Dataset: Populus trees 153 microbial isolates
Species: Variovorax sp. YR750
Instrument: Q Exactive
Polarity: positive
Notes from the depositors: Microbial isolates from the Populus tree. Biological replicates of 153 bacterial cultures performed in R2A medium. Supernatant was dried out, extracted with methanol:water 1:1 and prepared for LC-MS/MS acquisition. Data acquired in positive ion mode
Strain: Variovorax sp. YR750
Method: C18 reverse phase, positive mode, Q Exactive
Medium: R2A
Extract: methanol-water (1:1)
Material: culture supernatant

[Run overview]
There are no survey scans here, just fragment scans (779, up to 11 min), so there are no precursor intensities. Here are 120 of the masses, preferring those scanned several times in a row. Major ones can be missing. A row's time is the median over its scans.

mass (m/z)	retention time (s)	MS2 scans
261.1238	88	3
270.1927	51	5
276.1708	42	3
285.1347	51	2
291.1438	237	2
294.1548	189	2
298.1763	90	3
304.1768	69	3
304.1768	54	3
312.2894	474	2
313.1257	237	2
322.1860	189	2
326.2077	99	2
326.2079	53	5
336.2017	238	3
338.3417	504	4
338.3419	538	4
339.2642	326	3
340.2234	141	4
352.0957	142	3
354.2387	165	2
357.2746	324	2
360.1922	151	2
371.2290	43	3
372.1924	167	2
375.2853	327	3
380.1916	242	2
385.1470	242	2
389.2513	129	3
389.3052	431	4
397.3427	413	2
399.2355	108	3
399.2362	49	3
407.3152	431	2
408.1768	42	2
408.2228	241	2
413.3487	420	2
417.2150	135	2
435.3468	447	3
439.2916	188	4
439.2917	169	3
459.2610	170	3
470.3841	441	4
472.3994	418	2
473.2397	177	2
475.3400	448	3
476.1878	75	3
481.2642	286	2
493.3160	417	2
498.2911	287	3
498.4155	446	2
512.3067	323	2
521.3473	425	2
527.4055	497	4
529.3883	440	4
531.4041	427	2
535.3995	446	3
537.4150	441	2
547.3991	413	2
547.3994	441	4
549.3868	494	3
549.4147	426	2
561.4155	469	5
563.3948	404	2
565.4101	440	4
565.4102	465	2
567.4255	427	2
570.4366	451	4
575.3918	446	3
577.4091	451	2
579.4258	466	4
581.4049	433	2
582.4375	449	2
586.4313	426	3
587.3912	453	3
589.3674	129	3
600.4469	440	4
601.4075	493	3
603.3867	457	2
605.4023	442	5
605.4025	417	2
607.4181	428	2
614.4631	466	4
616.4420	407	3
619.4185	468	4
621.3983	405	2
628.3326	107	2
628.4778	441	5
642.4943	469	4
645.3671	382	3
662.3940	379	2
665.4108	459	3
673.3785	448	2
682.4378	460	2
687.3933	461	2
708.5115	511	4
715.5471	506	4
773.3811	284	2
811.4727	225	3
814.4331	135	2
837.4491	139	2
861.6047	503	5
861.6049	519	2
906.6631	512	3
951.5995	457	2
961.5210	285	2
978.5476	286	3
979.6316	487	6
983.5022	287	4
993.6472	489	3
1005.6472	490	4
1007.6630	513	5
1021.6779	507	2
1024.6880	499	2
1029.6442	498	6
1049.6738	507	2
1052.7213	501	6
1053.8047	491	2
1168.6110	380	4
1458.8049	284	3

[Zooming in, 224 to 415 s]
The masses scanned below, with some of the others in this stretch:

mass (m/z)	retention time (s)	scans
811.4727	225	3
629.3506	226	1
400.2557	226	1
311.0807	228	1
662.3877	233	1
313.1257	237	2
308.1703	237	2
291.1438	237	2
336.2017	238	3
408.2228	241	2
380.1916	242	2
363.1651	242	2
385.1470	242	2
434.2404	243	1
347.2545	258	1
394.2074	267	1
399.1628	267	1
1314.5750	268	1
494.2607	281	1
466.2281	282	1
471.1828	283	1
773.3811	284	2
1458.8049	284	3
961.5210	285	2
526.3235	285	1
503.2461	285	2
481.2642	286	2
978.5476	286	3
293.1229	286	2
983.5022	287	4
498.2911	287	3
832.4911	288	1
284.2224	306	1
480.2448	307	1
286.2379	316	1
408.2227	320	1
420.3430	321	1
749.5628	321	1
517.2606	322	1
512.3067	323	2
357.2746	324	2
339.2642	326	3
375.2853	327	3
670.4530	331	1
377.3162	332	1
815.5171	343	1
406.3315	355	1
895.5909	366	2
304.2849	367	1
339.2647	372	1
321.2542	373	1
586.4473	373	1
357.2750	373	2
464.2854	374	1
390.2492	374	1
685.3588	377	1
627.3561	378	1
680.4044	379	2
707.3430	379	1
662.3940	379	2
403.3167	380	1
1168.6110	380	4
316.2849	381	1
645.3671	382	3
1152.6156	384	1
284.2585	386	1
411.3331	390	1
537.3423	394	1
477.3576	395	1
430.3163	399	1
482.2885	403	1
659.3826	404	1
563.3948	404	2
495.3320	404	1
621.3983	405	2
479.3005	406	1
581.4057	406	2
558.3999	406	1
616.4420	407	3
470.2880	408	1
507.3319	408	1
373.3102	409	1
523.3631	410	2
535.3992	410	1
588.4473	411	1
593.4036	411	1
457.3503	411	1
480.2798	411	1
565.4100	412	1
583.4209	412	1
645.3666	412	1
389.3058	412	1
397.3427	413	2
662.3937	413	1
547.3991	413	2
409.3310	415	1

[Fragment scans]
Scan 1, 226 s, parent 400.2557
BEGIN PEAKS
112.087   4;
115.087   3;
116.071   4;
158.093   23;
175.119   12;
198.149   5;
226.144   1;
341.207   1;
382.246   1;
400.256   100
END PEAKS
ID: Likely formula C18H33N5O5 ([M+H]+, ion C18H34N5O5+). Likely class: Carboxylic acids and derivatives.
Peaks:
  m/z 112.087 C5H10N3+
  m/z 115.087 C5H11N2O+
  m/z 116.071 C5H10NO2+
  m/z 158.093 C6H12N3O2+
  m/z 175.119 C6H15N4O2+
  m/z 198.149 C11H20NO2+
  m/z 226.144 C12H20NO3+
  m/z 341.207 C17H29N2O5+ loss of CH5N3
  m/z 382.246 C18H32N5O4+ loss of H2O
  m/z 400.256 precursor

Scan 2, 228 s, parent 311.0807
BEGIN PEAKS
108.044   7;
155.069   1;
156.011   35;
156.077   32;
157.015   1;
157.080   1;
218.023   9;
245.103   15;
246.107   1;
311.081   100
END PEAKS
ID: C12H14N4O4S, seen as [M+H]+. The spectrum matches Sulfadimethoxine, COc1cc(NS(=O)(=O)c2ccc(N)cc2)nc(OC)n1 (MSI level 2).
Peaks:
  m/z 108.044 C6H6NO+
  m/z 156.011 C6H6NO2S+
  m/z 156.077 C6H10N3O2+
  m/z 218.023 C6H8N3O4S+ loss of C6H7N
  m/z 245.103 C12H13N4O2+ loss of H2O2S
  m/z 311.081 precursor

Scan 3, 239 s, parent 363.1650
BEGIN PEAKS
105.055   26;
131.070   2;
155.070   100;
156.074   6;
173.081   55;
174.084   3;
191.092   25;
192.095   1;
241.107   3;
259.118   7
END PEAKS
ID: The ion is C16H27O9+. Likely class: Carboxylic acids and derivatives.
Peaks:
  m/z 105.055 C4H9O3+
  m/z 155.070 C8H11O3+
  m/z 173.081 C8H13O4+
  m/z 191.092 C8H15O5+
  m/z 259.118 C12H19O6+

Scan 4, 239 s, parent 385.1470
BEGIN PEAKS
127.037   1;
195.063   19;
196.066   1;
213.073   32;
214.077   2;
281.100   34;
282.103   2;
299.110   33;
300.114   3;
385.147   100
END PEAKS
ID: [M+Na]+ of C16H26O9, probably CC(O)CC(=O)OC(C)CC(=O)OC(C)CC(=O)OC(C)CC(=O)O. Likely class: Carboxylic acids and derivatives.
Peaks:
  m/z 195.063 C8H12NaO4+
  m/z 213.073 C8H14NaO5+
  m/z 281.100 C12H18NaO6+
  m/z 299.110 C12H20NaO7+ loss of C4H6O2
  m/z 385.147 precursor
Chance of each structure for C16H26O9 [M+Na]+:
  CC(O)CC(=O)OC(C)CC(=O)OC(C)CC(=O)OC(C)CC(=O)O: 78%
  other: 22%

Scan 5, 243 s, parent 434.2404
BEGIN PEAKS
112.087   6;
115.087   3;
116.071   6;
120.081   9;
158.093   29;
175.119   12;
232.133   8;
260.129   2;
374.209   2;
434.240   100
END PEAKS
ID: Likely formula C21H31N5O5 ([M+H]+, ion C21H32N5O5+).
Peaks:
  m/z 112.087 C5H10N3+
  m/z 115.087 C5H11N2O+
  m/z 116.071 C5H10NO2+
  m/z 120.081 C8H10N+
  m/z 158.093 C6H12N3O2+
  m/z 175.119 C6H15N4O2+
  m/z 232.133 C14H18NO2+
  m/z 260.129 C15H18NO3+
  m/z 374.209 C20H28N3O4+ loss of CH4N2O
  m/z 434.240 precursor

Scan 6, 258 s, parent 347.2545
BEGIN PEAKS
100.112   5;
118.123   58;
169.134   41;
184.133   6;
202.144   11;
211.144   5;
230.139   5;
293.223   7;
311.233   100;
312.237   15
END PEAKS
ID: Likely formula C17H34N2O5 ([M+H]+, ion C17H35N2O5+).
Peaks:
  m/z 100.112 C6H14N+
  m/z 118.123 C6H16NO+
  m/z 169.134 C9H17N2O+
  m/z 184.133 C10H18NO2+
  m/z 202.144 C10H20NO3+
  m/z 230.139 C11H20NO4+
  m/z 293.223 C17H29N2O2+ loss of 3 H2O
  m/z 311.233 C17H31N2O3+ loss of 2 H2O

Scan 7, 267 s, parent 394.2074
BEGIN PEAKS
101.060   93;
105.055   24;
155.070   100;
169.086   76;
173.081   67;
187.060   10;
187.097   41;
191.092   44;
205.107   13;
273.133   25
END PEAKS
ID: Likely formula C17H28O9 ([M+NH4]+, ion C17H32NO9+).
Peaks:
  m/z 101.060 C5H9O2+
  m/z 105.055 C4H9O3+
  m/z 155.070 C8H11O3+
  m/z 169.086 C9H13O3+
  m/z 173.081 C8H13O4+
  m/z 187.060 C8H11O5+
  m/z 187.097 C9H15O4+
  m/z 191.092 C8H15O5+
  m/z 205.107 C9H17O5+
  m/z 273.133 C13H21O6+
Chance of each structure for C17H28O9 [M+NH4]+:
  CCC(O)CC(=O)OC(C)CC(=O)OC(C)CC(=O)OC(C)CC(=O)O (in silico): 9%
  COC(=O)CC(C)OC(=O)CC(C)OC(=O)CC(C)OC(=O)CC(C)O (in silico): 3%
  other: 88%

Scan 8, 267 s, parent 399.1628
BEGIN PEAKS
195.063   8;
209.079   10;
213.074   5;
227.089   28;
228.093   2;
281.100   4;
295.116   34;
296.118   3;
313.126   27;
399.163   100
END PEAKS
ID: Appears at about the same time as scan 7, and the two masses fit one molecule, C17H28O9, as [M+NH4]+ there and [M+Na]+ here. The ion is then C17H28NaO9+.
Peaks:
  m/z 195.063 C8H12NaO4+
  m/z 209.079 C9H14NaO4+
  m/z 213.074 C8H14NaO5+
  m/z 227.089 C9H16NaO5+
  m/z 281.100 C12H18NaO6+
  m/z 295.116 C13H20NaO6+
  m/z 313.126 C13H22NaO7+ loss of C4H6O2
  m/z 399.163 precursor
Chance of each structure for C17H28O9 [M+Na]+:
  COC(=O)CC(C)OC(=O)CC(C)OC(=O)CC(C)OC(=O)CC(C)O (in silico): 20%
  other: 80%

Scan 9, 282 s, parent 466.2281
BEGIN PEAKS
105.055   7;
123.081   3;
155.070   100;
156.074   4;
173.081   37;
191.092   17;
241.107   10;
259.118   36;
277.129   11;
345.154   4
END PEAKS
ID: Likely formula C20H32O11 ([M+NH4]+, ion C20H36NO11+).
Peaks:
  m/z 105.055 C4H9O3+
  m/z 155.070 C8H11O3+
  m/z 173.081 C8H13O4+
  m/z 191.092 C8H15O5+
  m/z 241.107 C12H17O5+
  m/z 259.118 C12H19O6+
  m/z 277.129 C12H21O7+
  m/z 345.154 C16H25O8+
Chance of each structure for C20H32O11 [M+NH4]+:
  CC(O)CC(=O)OC(C)CC(=O)OC(C)CC(=O)OC(C)CC(=O)OC(C)CC(=O)O: 38%
  other: 62%

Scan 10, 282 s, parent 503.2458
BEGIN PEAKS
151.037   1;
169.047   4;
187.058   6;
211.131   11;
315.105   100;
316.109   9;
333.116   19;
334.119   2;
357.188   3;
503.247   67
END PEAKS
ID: Likely formula C22H40O11 ([M+Na]+, ion C22H40NaO11+).
Peaks:
  m/z 169.047 C6H10NaO4+
  m/z 187.058 C6H12NaO5+
  m/z 211.131 C10H20NaO3+
  m/z 315.105 C12H20NaO8+
  m/z 333.116 C12H22NaO9+
  m/z 503.247 precursor
Chance of each structure for C22H40O11 [M+Na]+:
  CCCCCCCC(CC(=O)O)OC1OC(C)C(O)C(OC2OC(C)C(O)C(O)C2O)C1O: 13%
  CCCCCCCC(CC(=O)O)OC1OC(C)C(O)C(O)C1OC1OC(C)C(O)C(O)C1O: 12%
  other: 75%

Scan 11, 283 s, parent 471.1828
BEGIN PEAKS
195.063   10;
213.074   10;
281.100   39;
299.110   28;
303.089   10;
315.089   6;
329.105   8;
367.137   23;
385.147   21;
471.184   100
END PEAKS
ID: Appears at about the same time as scan 9, and the two masses fit one molecule, C20H32O11, as [M+NH4]+ there and [M+Na]+ here. [M+Na]+ of C20H32O11, probably CC(O)CC(=O)OC(C)CC(=O)OC(C)CC(=O)OC(C)CC(=O)OC(C)CC(=O)O.
Peaks:
  m/z 195.063 C8H12NaO4+
  m/z 213.074 C8H14NaO5+
  m/z 281.100 C12H18NaO6+
  m/z 299.110 C12H20NaO7+
  m/z 367.137 C16H24NaO8+
  m/z 385.147 C16H26NaO9+ loss of C4H6O2
  m/z 471.184 precursor
Chance of each structure for C20H32O11 [M+Na]+:
  CC(O)CC(=O)OC(C)CC(=O)OC(C)CC(=O)OC(C)CC(=O)OC(C)CC(=O)O: 74%
  other: 26%

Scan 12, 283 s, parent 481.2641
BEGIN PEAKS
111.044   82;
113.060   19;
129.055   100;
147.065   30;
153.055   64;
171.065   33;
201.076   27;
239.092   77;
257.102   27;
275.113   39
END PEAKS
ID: Appears at about the same time as scan 10, and together they fit one molecule, C22H40O11, as [M+Na]+ there and [M+H]+ here. That would make the ion C22H41O11+.
Peaks:
  m/z 111.044 C6H7O2+
  m/z 113.060 C6H9O2+
  m/z 129.055 C6H9O3+
  m/z 147.065 C6H11O4+
  m/z 153.055 C8H9O3+
  m/z 171.065 C8H11O4+
  m/z 201.076 C9H13O5+
  m/z 239.092 C12H15O5+
  m/z 257.102 C12H17O6+
  m/z 275.113 C12H19O7+
Chance of each structure for C22H40O11 [M+H]+:
  CCCCCCCC(CC(=O)O)OC1OC(C)C(O)C(O)C1OC1OC(C)C(O)C(O)C1O: 16%
  other: 84%

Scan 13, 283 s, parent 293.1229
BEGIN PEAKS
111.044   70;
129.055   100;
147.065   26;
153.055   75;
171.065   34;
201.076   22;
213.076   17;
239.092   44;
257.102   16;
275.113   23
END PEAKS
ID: The ion is C12H21O8+.
Peaks:
  m/z 111.044 C6H7O2+
  m/z 129.055 C6H9O3+
  m/z 147.065 C6H11O4+
  m/z 153.055 C8H9O3+
  m/z 171.065 C8H11O4+
  m/z 201.076 C9H13O5+ loss of C3H8O3
  m/z 213.076 C10H13O5+
  m/z 239.092 C12H15O5+ loss of 3 H2O
  m/z 257.102 C12H17O6+ loss of 2 H2O
  m/z 275.113 C12H19O7+ loss of H2O

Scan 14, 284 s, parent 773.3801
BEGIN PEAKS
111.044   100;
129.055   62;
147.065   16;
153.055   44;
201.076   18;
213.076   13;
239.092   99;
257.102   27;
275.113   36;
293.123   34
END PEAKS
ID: The ion is C34H61O19+.
Peaks:
  m/z 111.044 C6H7O2+
  m/z 129.055 C6H9O3+
  m/z 147.065 C6H11O4+
  m/z 153.055 C8H9O3+
  m/z 201.076 C9H13O5+
  m/z 213.076 C10H13O5+
  m/z 239.092 C12H15O5+
  m/z 257.102 C12H17O6+
  m/z 275.113 C12H19O7+
  m/z 293.123 C12H21O8+

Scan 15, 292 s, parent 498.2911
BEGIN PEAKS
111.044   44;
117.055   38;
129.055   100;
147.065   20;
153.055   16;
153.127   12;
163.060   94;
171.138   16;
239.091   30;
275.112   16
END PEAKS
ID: Appears at about the same time as scan 10, and together they fit one molecule, C22H40O11, as [M+Na]+ there and [M+NH4]+ here. [M+NH4]+ of C22H40O11; a weak lead is CCCCCCCC(CC(=O)O)OC1OC(C)C(O)C(O)C1OC1OC(C)C(O)C(O)C1O or something close to it.
Peaks:
  m/z 111.044 C6H7O2+
  m/z 117.055 C5H9O3+
  m/z 129.055 C6H9O3+
  m/z 147.065 C6H11O4+
  m/z 153.055 C8H9O3+
  m/z 153.127 C10H17O+
  m/z 163.060 C6H11O5+
  m/z 171.138 C10H19O2+
  m/z 239.091 C12H15O5+
Chance of each structure for C22H40O11 [M+NH4]+:
  CCCCCCCC(CC(=O)O)OC1OC(C)C(O)C(O)C1OC1OC(C)C(O)C(O)C1O: 27%
  other: 73%

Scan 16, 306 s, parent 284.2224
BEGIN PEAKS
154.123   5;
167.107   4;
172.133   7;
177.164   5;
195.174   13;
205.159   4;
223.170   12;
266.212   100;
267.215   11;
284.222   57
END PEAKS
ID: Likely formula C16H29NO3 ([M+H]+, ion C16H30NO3+).
Peaks:
  m/z 154.123 C9H16NO+
  m/z 172.133 C9H18NO2+
  m/z 177.164 C13H21+
  m/z 195.174 C13H23O+ loss of C3H7NO2
  m/z 223.170 C14H23O2+ loss of C2H7NO
  m/z 266.212 C16H28NO2+ loss of H2O
  m/z 284.222 precursor

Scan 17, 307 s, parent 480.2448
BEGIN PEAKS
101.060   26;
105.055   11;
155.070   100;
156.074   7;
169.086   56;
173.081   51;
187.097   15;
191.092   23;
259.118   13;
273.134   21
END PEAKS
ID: Likely formula C21H34O11 ([M+NH4]+, ion C21H38NO11+).
Peaks:
  m/z 101.060 C5H9O2+
  m/z 105.055 C4H9O3+
  m/z 155.070 C8H11O3+
  m/z 169.086 C9H13O3+
  m/z 173.081 C8H13O4+
  m/z 187.097 C9H15O4+
  m/z 191.092 C8H15O5+
  m/z 259.118 C12H19O6+
  m/z 273.134 C13H21O6+
Chance of each structure for C21H34O11 [M+NH4]+:
  COC(=O)CC(C)OC(=O)CC(C)OC(=O)CC(C)OC(=O)CC(C)OC(=O)CC(C)O (in silico): 13%
  other: 87%

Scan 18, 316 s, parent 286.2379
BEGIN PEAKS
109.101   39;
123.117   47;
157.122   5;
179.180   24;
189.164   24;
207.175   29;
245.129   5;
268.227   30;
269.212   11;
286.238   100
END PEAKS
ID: The ion is C16H32NO3+.
Peaks:
  m/z 109.101 C8H13+
  m/z 123.117 C9H15+
  m/z 157.122 C9H17O2+
  m/z 179.180 C13H23+
  m/z 189.164 C14H21+
  m/z 207.175 C14H23O+
  m/z 268.227 C16H30NO2+ loss of H2O
  m/z 269.212 C16H29O3+ loss of NH3
  m/z 286.238 precursor

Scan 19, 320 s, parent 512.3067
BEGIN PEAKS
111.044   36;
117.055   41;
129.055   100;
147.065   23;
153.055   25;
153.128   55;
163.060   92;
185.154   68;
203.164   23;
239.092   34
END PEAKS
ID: Likely formula C23H42O11 ([M+NH4]+, ion C23H46NO11+).
Peaks:
  m/z 111.044 C6H7O2+
  m/z 117.055 C5H9O3+
  m/z 129.055 C6H9O3+
  m/z 147.065 C6H11O4+
  m/z 153.055 C8H9O3+
  m/z 153.128 C10H17O+
  m/z 163.060 C6H11O5+
  m/z 185.154 C11H21O2+
  m/z 203.164 C11H23O3+
  m/z 239.092 C12H15O5+

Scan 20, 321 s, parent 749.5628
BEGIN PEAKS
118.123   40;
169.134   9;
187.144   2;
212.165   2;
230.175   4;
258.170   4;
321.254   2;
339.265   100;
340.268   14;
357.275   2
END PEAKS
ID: The ion is C38H77N4O10+.
Peaks:
  m/z 118.123 C6H16NO+
  m/z 169.134 C9H17N2O+
  m/z 258.170 C13H24NO4+
  m/z 339.265 C19H35N2O3+

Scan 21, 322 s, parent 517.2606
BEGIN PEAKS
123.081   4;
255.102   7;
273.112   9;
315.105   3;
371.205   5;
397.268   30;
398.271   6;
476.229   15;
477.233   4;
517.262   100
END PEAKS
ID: Elutes with scan 19, and together they fit one molecule, C23H42O11, as [M+NH4]+ there and [M+Na]+ here. The ion is then C23H42NaO11+.

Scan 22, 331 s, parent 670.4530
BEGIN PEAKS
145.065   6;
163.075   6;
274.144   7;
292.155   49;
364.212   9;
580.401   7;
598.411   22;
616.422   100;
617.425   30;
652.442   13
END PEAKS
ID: Ion formula probably C36H64NO10+.
Peaks:
  m/z 145.065 C10H9O+
  m/z 163.075 C10H11O2+
  m/z 274.144 C16H20NO3+
  m/z 292.155 C16H22NO4+
  m/z 364.212 C20H30NO5+
  m/z 580.401 C36H54NO5+
  m/z 598.411 C36H56NO6+
  m/z 616.422 C36H58NO7+ loss of 3 H2O
  m/z 652.442 C36H62NO9+ loss of H2O

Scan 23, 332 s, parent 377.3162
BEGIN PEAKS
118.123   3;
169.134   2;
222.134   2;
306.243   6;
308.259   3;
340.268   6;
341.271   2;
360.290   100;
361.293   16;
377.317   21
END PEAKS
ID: The ion is C23H41N2O2+.
Peaks:
  m/z 306.243 C19H32NO2+ loss of C4H9N
  m/z 360.290 C23H38NO2+ loss of NH3
  m/z 377.317 precursor

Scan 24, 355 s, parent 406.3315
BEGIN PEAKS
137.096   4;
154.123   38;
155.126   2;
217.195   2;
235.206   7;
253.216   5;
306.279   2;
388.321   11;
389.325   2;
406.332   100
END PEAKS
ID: The ion is C25H44NO3+.
Peaks:
  m/z 137.096 C9H13O+
  m/z 154.123 C9H16NO+
  m/z 217.195 C16H25+
  m/z 235.206 C16H27O+
  m/z 253.216 C16H29O2+
  m/z 306.279 C20H36NO+
  m/z 388.321 C25H42NO2+ loss of H2O
  m/z 406.332 precursor

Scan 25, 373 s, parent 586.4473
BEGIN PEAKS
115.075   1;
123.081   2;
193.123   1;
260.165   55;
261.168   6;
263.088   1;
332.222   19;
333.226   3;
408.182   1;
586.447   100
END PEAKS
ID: Ranked ion formulas (unconfirmed): C36H60NO5+ 0.59. If C36H60NO5+: assigned ions: 332.222 C20H30NO3+, 260.165 C16H22NO2+.

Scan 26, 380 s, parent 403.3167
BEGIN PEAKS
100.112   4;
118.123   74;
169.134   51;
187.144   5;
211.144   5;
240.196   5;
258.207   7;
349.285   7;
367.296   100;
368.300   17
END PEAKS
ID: Likely formula C21H42N2O5 ([M+H]+, ion C21H43N2O5+).
Peaks:
  m/z 100.112 C6H14N+
  m/z 118.123 C6H16NO+
  m/z 169.134 C9H17N2O+
  m/z 187.144 C9H19N2O2+
  m/z 211.144 C11H19N2O2+
  m/z 240.196 C14H26NO2+
  m/z 258.207 C14H28NO3+
  m/z 349.285 C21H37N2O2+ loss of 3 H2O
  m/z 367.296 C21H39N2O3+ loss of 2 H2O
Chance of each structure for C21H42N2O5 [M+H]+:
  CCCCCCCCCC(O)CC(=O)NC(CO)C(=O)NC(CO)CC(C)C (in silico): 15%
  other: 85%

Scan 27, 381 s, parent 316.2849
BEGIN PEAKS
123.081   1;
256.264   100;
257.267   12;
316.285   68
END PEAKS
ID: The ion is C18H38NO3+.
Peaks:
  m/z 256.264 C16H34NO+ loss of C2H4O2
  m/z 316.285 precursor

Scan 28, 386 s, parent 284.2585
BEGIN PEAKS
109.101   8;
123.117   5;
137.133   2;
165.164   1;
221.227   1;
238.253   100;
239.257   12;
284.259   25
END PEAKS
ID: Likely formula C17H33NO2 ([M+H]+, ion C17H34NO2+).
Peaks:
  m/z 109.101 C8H13+
  m/z 123.117 C9H15+
  m/z 238.253 C16H32N+ loss of CH2O2
  m/z 284.259 precursor
Chance of each structure for C17H33NO2 [M+H]+:
  CCCCCCCCCCCC1CCCC(C(=O)O)N1 (in silico): 9%
  CCCCCCC=CCCCCCCCC(N)C(=O)O (in silico): 8%
  5-dodecylpyrrolidine-2-carboxylic acid, CCCCCCCCCCCCC1CCC(C(=O)O)N1: 8%
  other: 75%

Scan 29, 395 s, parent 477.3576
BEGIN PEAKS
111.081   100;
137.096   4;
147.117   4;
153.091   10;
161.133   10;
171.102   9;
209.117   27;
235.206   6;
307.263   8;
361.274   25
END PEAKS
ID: Ion formula probably C29H49O5+.
Peaks:
  m/z 111.081 C7H11O+
  m/z 137.096 C9H13O+
  m/z 147.117 C11H15+
  m/z 153.091 C9H13O2+
  m/z 161.133 C12H17+
  m/z 171.102 C9H15O3+
  m/z 209.117 C12H17O3+
  m/z 235.206 C16H27O+
  m/z 307.263 C20H35O2+
  m/z 361.274 C23H37O3+

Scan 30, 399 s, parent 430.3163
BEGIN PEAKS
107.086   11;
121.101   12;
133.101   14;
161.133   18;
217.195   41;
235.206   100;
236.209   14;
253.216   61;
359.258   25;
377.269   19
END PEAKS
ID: Likely formula C23H40O6 ([M+NH4]+, ion C23H44NO6+).
Peaks:
  m/z 107.086 C8H11+
  m/z 121.101 C9H13+
  m/z 133.101 C10H13+
  m/z 161.133 C12H17+
  m/z 217.195 C16H25+
  m/z 235.206 C16H27O+
  m/z 253.216 C16H29O2+
  m/z 359.258 C23H35O3+
  m/z 377.269 C23H37O4+ loss of 2 H2O + NH3

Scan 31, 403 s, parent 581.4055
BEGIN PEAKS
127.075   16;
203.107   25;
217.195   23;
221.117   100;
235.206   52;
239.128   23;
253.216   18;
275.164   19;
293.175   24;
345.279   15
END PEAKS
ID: The ion is C33H57O8+.
Peaks:
  m/z 127.075 C7H11O2+
  m/z 203.107 C13H15O2+
  m/z 217.195 C16H25+
  m/z 221.117 C13H17O3+
  m/z 235.206 C16H27O+
  m/z 239.128 C13H19O4+
  m/z 253.216 C16H29O2+
  m/z 275.164 C17H23O3+
  m/z 293.175 C17H25O4+
  m/z 345.279 C23H37O2+

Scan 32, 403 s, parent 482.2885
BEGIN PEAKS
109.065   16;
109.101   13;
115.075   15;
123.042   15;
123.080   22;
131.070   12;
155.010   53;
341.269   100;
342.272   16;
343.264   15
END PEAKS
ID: Tentatively the lipid LPE 17:1;O (C22H44NO8P, [M+H]+).
Peaks:
  m/z 109.065 C7H9O+
  m/z 109.101 C8H13+
  m/z 115.075 C6H11O2+
  m/z 123.080 C8H11O+
  m/z 131.070 C6H11O3+
  m/z 155.010 C3H8O5P+
  m/z 341.269 C20H37O4+

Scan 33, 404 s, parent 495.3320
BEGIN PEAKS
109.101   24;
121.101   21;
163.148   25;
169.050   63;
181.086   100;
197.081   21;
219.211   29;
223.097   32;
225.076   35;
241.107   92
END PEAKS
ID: Likely formula C28H46O7 ([M+H]+, ion C28H47O7+).
Peaks:
  m/z 109.101 C8H13+
  m/z 121.101 C9H13+
  m/z 163.148 C12H19+
  m/z 169.050 C8H9O4+
  m/z 181.086 C10H13O3+
  m/z 197.081 C10H13O4+
  m/z 219.211 C16H27+
  m/z 223.097 C12H15O4+
  m/z 225.076 C11H13O5+
  m/z 241.107 C12H17O5+

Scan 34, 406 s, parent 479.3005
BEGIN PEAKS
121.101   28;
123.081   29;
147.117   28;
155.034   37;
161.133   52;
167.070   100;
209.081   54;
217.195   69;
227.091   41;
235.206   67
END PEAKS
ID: The ion is C27H43O7+.
Peaks:
  m/z 121.101 C9H13+
  m/z 123.081 C8H11O+
  m/z 147.117 C11H15+
  m/z 155.034 C7H7O4+
  m/z 161.133 C12H17+
  m/z 167.070 C9H11O3+
  m/z 209.081 C11H13O4+
  m/z 217.195 C16H25+
  m/z 227.091 C11H15O5+
  m/z 235.206 C16H27O+

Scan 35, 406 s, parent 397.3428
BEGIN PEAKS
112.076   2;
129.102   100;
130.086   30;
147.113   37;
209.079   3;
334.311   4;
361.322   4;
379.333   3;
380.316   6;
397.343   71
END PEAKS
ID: Tentatively the lipid FA 17:1 amide of lysine (C23H44N2O3, [M+H]+).
Peaks:
  m/z 129.102 C6H13N2O+
  m/z 130.086 C6H12NO2+
  m/z 147.113 C6H15N2O2+
  m/z 380.316 C23H42NO3+ loss of NH3
  m/z 397.343 precursor

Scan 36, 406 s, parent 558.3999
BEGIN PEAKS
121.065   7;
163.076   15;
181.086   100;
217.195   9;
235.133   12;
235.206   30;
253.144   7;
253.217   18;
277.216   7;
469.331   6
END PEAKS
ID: Likely formula C30H52O8 ([M+NH4]+, ion C30H56NO8+).
Peaks:
  m/z 121.065 C8H9O+
  m/z 163.076 C10H11O2+
  m/z 181.086 C10H13O3+
  m/z 217.195 C16H25+
  m/z 235.133 C14H19O3+
  m/z 235.206 C16H27O+
  m/z 253.144 C14H21O4+
  m/z 253.217 C16H29O2+
  m/z 277.216 C18H29O2+
  m/z 469.331 C30H45O4+

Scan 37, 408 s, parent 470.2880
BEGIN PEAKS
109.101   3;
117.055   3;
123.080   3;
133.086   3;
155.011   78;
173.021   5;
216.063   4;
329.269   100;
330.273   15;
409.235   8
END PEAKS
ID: The ion is C21H45NO8P+.
Peaks:
  m/z 155.011 C3H8O5P+
  m/z 173.021 C3H10O6P+
  m/z 329.269 C19H37O4+
  m/z 409.235 C19H38O7P+ loss of C2H7NO

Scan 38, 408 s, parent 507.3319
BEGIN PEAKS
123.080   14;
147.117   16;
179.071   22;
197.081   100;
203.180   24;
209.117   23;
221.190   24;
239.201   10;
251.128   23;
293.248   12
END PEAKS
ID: The ion is C29H47O7+.
Peaks:
  m/z 123.080 C8H11O+
  m/z 147.117 C11H15+
  m/z 179.071 C10H11O3+
  m/z 197.081 C10H13O4+
  m/z 203.180 C15H23+
  m/z 209.117 C12H17O3+
  m/z 221.190 C15H25O+
  m/z 239.201 C15H27O2+
  m/z 251.128 C14H19O4+
  m/z 293.248 C19H33O2+

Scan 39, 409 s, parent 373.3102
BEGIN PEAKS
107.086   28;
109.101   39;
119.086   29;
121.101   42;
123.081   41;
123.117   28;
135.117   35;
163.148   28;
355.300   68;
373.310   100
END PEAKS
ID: Likely formula C25H40O2 ([M+H]+, ion C25H41O2+).
Peaks:
  m/z 107.086 C8H11+
  m/z 109.101 C8H13+
  m/z 119.086 C9H11+
  m/z 121.101 C9H13+
  m/z 123.081 C8H11O+
  m/z 123.117 C9H15+
  m/z 135.117 C10H15+
  m/z 163.148 C12H19+
  m/z 355.300 C25H39O+ loss of H2O
  m/z 373.310 precursor

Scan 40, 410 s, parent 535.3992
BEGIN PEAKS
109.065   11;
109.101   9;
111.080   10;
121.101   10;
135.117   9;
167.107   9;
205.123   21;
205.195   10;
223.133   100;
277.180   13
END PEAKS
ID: The ion is C32H55O6+.
Peaks:
  m/z 109.065 C7H9O+
  m/z 109.101 C8H13+
  m/z 111.080 C7H11O+
  m/z 121.101 C9H13+
  m/z 135.117 C10H15+
  m/z 167.107 C10H15O2+
  m/z 205.123 C13H17O2+
  m/z 205.195 C15H25+
  m/z 223.133 C13H19O3+
  m/z 277.180 C17H25O3+

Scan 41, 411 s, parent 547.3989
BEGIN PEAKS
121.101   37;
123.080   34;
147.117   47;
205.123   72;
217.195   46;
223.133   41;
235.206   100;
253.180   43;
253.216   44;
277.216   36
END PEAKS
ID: The ion is C33H55O6+.
Peaks:
  m/z 121.101 C9H13+
  m/z 123.080 C8H11O+
  m/z 147.117 C11H15+
  m/z 205.123 C13H17O2+
  m/z 217.195 C16H25+
  m/z 223.133 C13H19O3+
  m/z 235.206 C16H27O+
  m/z 253.180 C15H25O3+
  m/z 253.216 C16H29O2+
  m/z 277.216 C18H29O2+
Chance of each structure for C33H54O6 [M+H]+:
  CC(=O)C(C)CC(C)C=CCC(C)C=CCCC=C(C)CCC(=O)CC(O)C(C)C1OC(=O)C(C)C(O)C1C: 10%
  other: 90%

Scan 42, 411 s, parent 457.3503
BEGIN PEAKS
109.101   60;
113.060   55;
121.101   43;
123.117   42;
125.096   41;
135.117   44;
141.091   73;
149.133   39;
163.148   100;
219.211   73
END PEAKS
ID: Fragments with one fitting formula: 163.148 C12H19+, 149.133 C11H17+, 141.091 C8H13O2+, 135.117 C10H15+, 125.096 C8H13O+, 123.117 C9H15+, 121.101 C9H13+, 113.060 C6H9O2+, 109.101 C8H13+.

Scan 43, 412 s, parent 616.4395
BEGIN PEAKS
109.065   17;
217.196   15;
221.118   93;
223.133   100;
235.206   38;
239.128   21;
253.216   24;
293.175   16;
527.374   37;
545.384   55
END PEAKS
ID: Likely formula C33H58O9 ([M+NH4]+, ion C33H62NO9+).
Peaks:
  m/z 109.065 C7H9O+
  m/z 217.196 C16H25+
  m/z 221.118 C13H17O3+
  m/z 223.133 C13H19O3+
  m/z 235.206 C16H27O+
  m/z 239.128 C13H19O4+
  m/z 253.216 C16H29O2+
  m/z 293.175 C17H25O4+
  m/z 527.374 C33H51O5+
  m/z 545.384 C33H53O6+

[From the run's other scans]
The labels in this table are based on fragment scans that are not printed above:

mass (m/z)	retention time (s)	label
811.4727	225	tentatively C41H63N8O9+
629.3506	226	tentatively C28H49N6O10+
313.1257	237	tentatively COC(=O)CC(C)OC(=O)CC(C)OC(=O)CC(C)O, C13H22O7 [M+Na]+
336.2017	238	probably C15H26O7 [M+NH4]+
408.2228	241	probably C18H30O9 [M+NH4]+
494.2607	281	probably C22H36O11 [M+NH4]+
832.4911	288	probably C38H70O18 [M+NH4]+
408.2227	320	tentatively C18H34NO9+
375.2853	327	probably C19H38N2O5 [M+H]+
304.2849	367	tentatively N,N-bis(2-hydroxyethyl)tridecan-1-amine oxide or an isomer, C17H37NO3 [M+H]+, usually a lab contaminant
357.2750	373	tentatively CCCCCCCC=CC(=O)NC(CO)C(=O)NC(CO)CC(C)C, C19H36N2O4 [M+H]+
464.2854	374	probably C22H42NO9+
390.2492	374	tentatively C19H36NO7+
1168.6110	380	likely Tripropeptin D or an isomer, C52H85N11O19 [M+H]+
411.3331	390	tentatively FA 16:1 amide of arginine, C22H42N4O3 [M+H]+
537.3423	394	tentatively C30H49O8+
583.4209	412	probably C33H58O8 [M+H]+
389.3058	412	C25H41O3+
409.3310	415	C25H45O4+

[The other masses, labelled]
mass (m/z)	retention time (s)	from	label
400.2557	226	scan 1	probably C18H33N5O5 [M+H]+
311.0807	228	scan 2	putatively Sulfadimethoxine, C12H14N4O4S [M+H]+, often an added standard
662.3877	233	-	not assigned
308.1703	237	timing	probably [M+NH4]+ of the molecule that gives 313.1257 (tentatively COC(=O)CC(C)OC(=O)CC(C)OC(=O)CC(C)O)
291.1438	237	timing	probably [M+H]+ of the molecule that gives 313.1257 (tentatively COC(=O)CC(C)OC(=O)CC(C)OC(=O)CC(C)O)
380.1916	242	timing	probably [M+NH4]+ of the molecule that gives 385.1470 (C16H26O9)
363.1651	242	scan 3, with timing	probably [M+H]+ of the molecule that gives 385.1470 (C16H26O9)
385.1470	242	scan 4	likely CC(O)CC(=O)OC(C)CC(=O)OC(C)CC(=O)OC(C)CC(=O)O, C16H26O9 [M+Na]+
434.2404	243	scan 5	probably C21H31N5O5 [M+H]+
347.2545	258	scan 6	probably C17H34N2O5 [M+H]+
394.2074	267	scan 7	probably C17H28O9 [M+NH4]+
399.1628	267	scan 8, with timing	probably [M+Na]+ of the molecule that gives 394.2074 (C17H28O9)
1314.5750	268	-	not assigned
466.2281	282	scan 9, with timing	probably [M+NH4]+ of the molecule that gives 471.1828 (C20H32O11)
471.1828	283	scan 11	likely CC(O)CC(=O)OC(C)CC(=O)OC(C)CC(=O)OC(C)CC(=O)OC(C)CC(=O)O, C20H32O11 [M+Na]+
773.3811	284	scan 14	C34H61O19+
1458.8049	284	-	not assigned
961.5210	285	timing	probably [2M+H]+ of the molecule that gives 498.2911 (C22H40O11)
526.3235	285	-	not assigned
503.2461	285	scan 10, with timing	probably [M+Na]+ of the molecule that gives 498.2911 (C22H40O11)
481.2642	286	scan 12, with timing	probably [M+H]+ of the molecule that gives 498.2911 (C22H40O11)
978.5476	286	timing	probably [2M+NH4]+ of the molecule that gives 498.2911 (C22H40O11)
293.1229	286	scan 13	C12H21O8+
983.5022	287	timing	probably [2M+Na]+ of the molecule that gives 498.2911 (C22H40O11)
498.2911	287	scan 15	tentatively CCCCCCCC(CC(=O)O)OC1OC(C)C(O)C(O)C1OC1OC(C)C(O)C(O)C1O or an isomer, C22H40O11 [M+NH4]+
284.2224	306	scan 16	probably C16H29NO3 [M+H]+
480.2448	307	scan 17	probably C21H34O11 [M+NH4]+
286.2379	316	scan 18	C16H32NO3+
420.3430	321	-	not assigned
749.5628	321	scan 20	C38H77N4O10+
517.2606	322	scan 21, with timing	probably [M+Na]+ of the molecule that gives 512.3067 (C23H42O11)
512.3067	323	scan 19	probably C23H42O11 [M+NH4]+
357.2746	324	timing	probably [M+H-H2O]+ of the molecule that gives 375.2853 (C19H38N2O5)
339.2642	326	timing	probably [M+H-2H2O]+ of the molecule that gives 375.2853 (C19H38N2O5)
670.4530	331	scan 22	tentatively C36H64NO10+
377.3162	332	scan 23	C23H41N2O2+
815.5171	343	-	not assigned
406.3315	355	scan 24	C25H44NO3+
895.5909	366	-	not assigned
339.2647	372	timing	probably [M+H-H2O]+ of the molecule that gives 357.2750 (tentatively CCCCCCCC=CC(=O)NC(CO)C(=O)NC(CO)CC(C)C)
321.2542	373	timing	probably [M+H-2H2O]+ of the molecule that gives 357.2750 (tentatively CCCCCCCC=CC(=O)NC(CO)C(=O)NC(CO)CC(C)C)
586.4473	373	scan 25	not assigned
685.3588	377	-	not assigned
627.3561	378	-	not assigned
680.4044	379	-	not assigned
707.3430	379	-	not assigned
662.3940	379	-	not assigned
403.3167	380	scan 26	probably C21H42N2O5 [M+H]+
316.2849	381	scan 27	C18H38NO3+
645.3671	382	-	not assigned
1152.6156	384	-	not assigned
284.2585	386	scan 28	probably C17H33NO2 [M+H]+
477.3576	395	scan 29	tentatively C29H49O5+
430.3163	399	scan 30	probably C23H40O6 [M+NH4]+
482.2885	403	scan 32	tentatively LPE 17:1;O, C22H44NO8P [M+H]+
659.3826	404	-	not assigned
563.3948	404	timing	probably [M+H-2H2O]+ of the molecule that gives 616.4420 (C33H58O9)
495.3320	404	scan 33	probably C28H46O7 [M+H]+
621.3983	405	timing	probably [M+Na]+ of the molecule that gives 616.4420 (C33H58O9)
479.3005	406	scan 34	C27H43O7+
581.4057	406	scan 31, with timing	probably [M+H-H2O]+ of the molecule that gives 616.4420 (C33H58O9)
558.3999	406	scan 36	probably C30H52O8 [M+NH4]+
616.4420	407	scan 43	probably C33H58O9 [M+NH4]+
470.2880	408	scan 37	C21H45NO8P+
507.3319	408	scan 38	C29H47O7+
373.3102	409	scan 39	probably C25H40O2 [M+H]+
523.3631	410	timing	probably [M+H-H2O]+ of the molecule that gives 558.3999 (C30H52O8)
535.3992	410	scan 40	C32H55O6+
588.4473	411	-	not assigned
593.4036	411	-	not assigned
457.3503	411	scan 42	not assigned
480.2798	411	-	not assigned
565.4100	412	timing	probably [M+H-H2O]+ of the molecule that gives 583.4209 (C33H58O8)
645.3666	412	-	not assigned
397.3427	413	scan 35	tentatively FA 17:1 amide of lysine, C23H44N2O3 [M+H]+
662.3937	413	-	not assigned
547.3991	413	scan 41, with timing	probably [M+H-2H2O]+ of the molecule that gives 583.4209 (C33H58O8)

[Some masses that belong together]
- At 237 s, 3 masses probably come from one molecule, tentatively COC(=O)CC(C)OC(=O)CC(C)OC(=O)CC(C)O (C13H22O7): 313.1257 [M+Na]+, 291.1438 [M+H]+ and 308.1703 [M+NH4]+.
- At 242 s, 3 masses probably come from one molecule, likely CC(O)CC(=O)OC(C)CC(=O)OC(C)CC(=O)OC(C)CC(=O)O (C16H26O9): 385.1470 [M+Na]+, 363.1651 [M+H]+ and 380.1916 [M+NH4]+.
- At 267 s, 2 masses probably come from one molecule, C17H28O9: 394.2074 [M+NH4]+ and 399.1628 [M+Na]+.
- At 283 s, 2 masses probably come from one molecule, likely CC(O)CC(=O)OC(C)CC(=O)OC(C)CC(=O)OC(C)CC(=O)OC(C)CC(=O)O (C20H32O11): 471.1828 [M+Na]+ and 466.2281 [M+NH4]+.
- At 287 s, 6 masses probably come from one molecule, tentatively CCCCCCCC(CC(=O)O)OC1OC(C)C(O)C(O)C1OC1OC(C)C(O)C(O)C1O or an isomer (C22H40O11): 498.2911 [M+NH4]+, 481.2642 [M+H]+, 503.2461 [M+Na]+, 961.5210 [2M+H]+, 983.5022 [2M+Na]+ and 978.5476 [2M+NH4]+.
- At 323 s, 2 masses probably come from one molecule, C23H42O11: 512.3067 [M+NH4]+ and 517.2606 [M+Na]+.
- At 327 s, 3 masses probably come from one molecule, C19H38N2O5: 375.2853 [M+H]+, 357.2746 [M+H-H2O]+ and 339.2642 [M+H-2H2O]+.
- At 373 s, 3 masses probably come from one molecule, tentatively CCCCCCCC=CC(=O)NC(CO)C(=O)NC(CO)CC(C)C (C19H36N2O4): 357.2750 [M+H]+, 339.2647 [M+H-H2O]+ and 321.2542 [M+H-2H2O]+.
- At 406 s, 2 masses probably come from one molecule, C30H52O8: 558.3999 [M+NH4]+ and 523.3631 [M+H-H2O]+.
- At 407 s, 4 masses probably come from one molecule, C33H58O9: 616.4420 [M+NH4]+, 621.3983 [M+Na]+, 581.4057 [M+H-H2O]+ and 563.3948 [M+H-2H2O]+.
- At 412 s, 3 masses probably come from one molecule, C33H58O8: 583.4209 [M+H]+, 565.4100 [M+H-H2O]+ and 547.3991 [M+H-2H2O]+.